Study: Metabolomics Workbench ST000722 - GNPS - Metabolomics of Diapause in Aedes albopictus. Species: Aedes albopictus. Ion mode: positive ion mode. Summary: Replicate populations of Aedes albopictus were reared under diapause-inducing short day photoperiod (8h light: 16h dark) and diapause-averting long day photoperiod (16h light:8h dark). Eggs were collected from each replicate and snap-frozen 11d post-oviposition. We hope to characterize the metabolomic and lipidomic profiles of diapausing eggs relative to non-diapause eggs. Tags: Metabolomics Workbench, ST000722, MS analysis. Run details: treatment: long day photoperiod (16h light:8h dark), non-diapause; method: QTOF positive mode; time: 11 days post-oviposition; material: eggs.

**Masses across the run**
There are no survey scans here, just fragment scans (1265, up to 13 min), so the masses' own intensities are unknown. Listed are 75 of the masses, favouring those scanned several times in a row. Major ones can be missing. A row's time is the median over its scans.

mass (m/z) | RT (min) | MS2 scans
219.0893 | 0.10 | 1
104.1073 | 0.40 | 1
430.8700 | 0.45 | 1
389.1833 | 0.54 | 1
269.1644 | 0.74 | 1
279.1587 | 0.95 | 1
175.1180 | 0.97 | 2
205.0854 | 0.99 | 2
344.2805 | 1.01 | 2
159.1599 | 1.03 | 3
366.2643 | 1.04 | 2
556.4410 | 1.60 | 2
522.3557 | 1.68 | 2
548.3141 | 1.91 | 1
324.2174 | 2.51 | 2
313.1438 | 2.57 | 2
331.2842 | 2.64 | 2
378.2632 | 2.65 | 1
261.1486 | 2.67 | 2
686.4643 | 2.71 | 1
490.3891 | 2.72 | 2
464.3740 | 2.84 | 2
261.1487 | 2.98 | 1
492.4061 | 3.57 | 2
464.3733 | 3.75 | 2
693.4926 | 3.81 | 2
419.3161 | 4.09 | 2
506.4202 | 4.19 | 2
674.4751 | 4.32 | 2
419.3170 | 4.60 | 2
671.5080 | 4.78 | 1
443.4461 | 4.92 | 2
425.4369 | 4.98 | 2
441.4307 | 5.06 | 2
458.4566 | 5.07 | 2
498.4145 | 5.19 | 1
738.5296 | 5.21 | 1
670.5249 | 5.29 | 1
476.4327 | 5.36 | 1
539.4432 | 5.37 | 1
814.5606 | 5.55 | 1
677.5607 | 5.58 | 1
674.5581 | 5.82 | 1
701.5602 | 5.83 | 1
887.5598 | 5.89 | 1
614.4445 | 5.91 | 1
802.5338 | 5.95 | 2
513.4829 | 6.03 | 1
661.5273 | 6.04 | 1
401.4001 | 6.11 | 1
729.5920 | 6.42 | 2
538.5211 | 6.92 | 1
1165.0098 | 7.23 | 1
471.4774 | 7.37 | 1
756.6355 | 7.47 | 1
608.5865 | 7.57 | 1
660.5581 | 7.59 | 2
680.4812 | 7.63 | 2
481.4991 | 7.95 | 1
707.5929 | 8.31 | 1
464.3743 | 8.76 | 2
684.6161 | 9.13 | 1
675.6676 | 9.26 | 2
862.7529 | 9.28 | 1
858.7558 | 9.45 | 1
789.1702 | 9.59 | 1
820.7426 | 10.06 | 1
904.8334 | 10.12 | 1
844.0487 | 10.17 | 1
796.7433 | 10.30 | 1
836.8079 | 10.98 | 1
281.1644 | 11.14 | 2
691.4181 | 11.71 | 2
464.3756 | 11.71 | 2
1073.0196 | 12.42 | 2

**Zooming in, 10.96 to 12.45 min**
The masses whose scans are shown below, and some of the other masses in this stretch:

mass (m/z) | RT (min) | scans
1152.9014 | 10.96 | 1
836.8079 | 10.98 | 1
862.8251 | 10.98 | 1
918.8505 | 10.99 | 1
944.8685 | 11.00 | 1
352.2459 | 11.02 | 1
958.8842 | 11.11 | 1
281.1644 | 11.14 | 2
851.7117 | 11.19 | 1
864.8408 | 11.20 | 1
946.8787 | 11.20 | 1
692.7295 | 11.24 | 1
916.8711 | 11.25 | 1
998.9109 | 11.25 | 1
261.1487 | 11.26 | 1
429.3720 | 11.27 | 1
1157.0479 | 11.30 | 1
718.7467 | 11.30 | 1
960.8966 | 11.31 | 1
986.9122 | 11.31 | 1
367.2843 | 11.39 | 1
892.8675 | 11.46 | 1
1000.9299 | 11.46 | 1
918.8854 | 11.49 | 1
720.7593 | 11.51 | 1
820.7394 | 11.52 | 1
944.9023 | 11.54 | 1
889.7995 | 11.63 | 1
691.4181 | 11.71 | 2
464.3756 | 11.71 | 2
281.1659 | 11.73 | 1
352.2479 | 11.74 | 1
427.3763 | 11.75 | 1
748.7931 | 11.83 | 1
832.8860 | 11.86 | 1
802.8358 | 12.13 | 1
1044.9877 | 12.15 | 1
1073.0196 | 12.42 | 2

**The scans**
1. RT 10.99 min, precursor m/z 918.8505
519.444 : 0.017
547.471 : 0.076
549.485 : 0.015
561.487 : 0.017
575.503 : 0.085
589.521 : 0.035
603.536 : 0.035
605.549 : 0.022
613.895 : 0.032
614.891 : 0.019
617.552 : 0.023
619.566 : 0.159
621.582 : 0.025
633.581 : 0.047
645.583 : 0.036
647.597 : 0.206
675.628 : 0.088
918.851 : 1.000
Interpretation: triacylglycerol; TG 55:2; C58H108O6; [M+NH4]+.

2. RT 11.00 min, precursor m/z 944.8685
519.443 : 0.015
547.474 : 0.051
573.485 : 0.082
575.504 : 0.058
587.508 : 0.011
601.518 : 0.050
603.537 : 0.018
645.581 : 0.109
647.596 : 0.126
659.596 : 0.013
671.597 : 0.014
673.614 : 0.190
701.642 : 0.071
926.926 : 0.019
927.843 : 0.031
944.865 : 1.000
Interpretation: [M+NH4]+ of TG 57:3, C60H110O6 (rule-based lipid annotation). Sum composition; the individual chains are not resolved.

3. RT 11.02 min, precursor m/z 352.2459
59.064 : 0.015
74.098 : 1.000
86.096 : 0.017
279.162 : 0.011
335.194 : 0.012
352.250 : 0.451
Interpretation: Tentative composition C20H34NO4+. A better scan would help confirm this.

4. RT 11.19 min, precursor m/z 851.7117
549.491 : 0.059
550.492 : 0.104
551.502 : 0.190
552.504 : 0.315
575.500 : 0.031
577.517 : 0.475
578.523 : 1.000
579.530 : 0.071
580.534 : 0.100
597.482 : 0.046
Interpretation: Tentative composition C53H96NaO6+.

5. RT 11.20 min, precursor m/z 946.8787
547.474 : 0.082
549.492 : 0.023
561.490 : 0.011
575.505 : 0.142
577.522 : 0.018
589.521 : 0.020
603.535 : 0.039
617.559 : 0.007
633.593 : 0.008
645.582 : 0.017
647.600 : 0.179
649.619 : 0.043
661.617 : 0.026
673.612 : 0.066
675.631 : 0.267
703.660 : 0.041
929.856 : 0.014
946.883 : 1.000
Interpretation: [M+NH4]+ of TG 57:2, C60H112O6 (rule-based lipid annotation). Only the total of carbons and double bonds is known.

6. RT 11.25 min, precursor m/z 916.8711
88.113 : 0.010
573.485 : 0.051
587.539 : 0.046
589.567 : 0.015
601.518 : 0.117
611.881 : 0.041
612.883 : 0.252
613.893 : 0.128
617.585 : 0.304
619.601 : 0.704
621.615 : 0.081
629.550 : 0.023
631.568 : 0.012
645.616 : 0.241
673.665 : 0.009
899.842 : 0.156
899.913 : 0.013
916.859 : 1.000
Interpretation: Tentative composition C59H114NO5+.

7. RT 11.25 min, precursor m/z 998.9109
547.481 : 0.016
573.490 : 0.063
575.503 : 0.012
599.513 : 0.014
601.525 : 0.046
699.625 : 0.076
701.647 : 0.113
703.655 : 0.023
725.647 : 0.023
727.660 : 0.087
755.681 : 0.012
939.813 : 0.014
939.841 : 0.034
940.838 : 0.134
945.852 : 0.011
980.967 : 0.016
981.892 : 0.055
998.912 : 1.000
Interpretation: The ion is C64H120NO6+. Likely class: Glycerolipids.

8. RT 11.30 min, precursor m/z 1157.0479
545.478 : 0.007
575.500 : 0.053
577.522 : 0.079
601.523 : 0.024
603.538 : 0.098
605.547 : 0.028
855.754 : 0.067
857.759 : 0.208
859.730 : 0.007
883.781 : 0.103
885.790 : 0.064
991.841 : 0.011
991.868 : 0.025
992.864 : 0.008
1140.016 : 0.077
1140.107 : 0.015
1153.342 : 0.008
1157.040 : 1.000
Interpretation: The ion is C73H138NO8+.

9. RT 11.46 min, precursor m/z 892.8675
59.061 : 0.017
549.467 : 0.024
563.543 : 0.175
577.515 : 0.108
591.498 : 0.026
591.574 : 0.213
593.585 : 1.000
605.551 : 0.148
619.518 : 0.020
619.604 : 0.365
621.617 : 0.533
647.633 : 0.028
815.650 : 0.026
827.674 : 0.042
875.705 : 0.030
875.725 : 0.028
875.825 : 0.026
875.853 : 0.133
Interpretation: Tentative composition C57H114NO5+.

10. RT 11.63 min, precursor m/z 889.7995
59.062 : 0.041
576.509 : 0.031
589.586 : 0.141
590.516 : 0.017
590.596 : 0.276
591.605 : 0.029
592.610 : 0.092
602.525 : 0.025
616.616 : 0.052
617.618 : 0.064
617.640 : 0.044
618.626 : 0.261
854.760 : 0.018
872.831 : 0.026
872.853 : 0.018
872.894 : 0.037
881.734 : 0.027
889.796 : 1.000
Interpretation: The ion is C55H105N2O6+. This ion alone may not settle the call.

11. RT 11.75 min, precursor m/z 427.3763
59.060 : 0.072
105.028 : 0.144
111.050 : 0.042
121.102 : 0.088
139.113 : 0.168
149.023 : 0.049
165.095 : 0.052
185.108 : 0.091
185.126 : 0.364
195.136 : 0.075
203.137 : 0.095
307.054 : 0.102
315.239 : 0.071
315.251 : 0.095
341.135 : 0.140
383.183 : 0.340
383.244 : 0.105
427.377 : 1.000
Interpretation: Low-mass fragments fit 121.102 C9H13+, 59.060 C2H7N2+.

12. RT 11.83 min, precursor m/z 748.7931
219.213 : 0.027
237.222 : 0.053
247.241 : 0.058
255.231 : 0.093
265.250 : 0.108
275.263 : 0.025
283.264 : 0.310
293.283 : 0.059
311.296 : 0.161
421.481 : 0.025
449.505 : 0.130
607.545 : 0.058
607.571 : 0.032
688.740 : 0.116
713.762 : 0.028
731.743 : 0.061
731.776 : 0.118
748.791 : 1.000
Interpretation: Ranked ion formulas (unconfirmed): C50H102NO2+ 0.70.

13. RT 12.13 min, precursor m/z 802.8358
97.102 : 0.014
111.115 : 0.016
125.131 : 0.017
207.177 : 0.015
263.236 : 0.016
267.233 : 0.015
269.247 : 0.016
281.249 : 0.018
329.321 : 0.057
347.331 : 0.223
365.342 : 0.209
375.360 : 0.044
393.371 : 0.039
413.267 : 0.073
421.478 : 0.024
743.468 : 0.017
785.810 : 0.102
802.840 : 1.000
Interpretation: Losses from the precursor: NH3 to 785.810. Low-mass fragments fit 97.102 C7H13+.

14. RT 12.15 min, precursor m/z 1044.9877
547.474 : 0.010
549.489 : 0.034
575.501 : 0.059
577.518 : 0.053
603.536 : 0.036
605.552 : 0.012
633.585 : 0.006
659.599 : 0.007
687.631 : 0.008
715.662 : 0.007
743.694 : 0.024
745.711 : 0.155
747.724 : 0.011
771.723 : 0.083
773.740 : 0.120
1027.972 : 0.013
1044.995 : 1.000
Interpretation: Tentative composition C67H130NO6+.

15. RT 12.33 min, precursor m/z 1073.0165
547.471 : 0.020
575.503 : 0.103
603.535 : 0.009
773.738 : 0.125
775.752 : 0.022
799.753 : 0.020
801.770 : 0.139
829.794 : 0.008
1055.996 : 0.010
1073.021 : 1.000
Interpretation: C69H134NO6+; most likely C69H130O6 as [M+NH4]+. No structure assigned.

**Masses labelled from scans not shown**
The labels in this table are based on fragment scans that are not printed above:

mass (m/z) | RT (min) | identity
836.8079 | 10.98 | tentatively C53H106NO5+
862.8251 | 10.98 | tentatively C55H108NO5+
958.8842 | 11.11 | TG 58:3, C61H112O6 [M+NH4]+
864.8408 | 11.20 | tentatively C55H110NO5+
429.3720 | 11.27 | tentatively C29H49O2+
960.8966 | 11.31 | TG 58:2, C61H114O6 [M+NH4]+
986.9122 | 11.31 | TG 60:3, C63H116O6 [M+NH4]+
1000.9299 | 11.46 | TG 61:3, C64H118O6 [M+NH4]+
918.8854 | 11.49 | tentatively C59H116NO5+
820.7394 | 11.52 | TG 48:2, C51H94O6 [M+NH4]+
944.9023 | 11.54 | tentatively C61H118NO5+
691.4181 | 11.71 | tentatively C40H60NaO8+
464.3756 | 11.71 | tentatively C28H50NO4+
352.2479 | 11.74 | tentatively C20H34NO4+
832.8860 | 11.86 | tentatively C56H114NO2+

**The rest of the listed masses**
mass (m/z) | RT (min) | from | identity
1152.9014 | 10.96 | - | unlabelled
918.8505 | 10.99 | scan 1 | TG 55:2, C58H108O6 [M+NH4]+
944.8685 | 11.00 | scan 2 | TG 57:3, C60H110O6 [M+NH4]+
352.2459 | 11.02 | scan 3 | tentatively C20H34NO4+
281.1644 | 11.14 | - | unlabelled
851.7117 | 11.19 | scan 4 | tentatively C53H96NaO6+
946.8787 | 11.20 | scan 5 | TG 57:2, C60H112O6 [M+NH4]+
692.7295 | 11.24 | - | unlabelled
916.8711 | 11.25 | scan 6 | tentatively C59H114NO5+
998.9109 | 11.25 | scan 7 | C64H120NO6+
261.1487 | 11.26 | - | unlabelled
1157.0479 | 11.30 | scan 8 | C73H138NO8+
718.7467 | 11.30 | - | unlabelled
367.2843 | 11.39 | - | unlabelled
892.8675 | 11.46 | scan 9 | tentatively C57H114NO5+
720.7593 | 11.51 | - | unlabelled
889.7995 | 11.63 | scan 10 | probably C55H105N2O6+
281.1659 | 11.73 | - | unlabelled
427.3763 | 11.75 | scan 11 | unlabelled
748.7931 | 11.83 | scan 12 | unlabelled
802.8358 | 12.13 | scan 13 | unlabelled
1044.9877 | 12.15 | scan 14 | tentatively C67H130NO6+
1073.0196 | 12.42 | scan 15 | probably C69H130O6 [M+NH4]+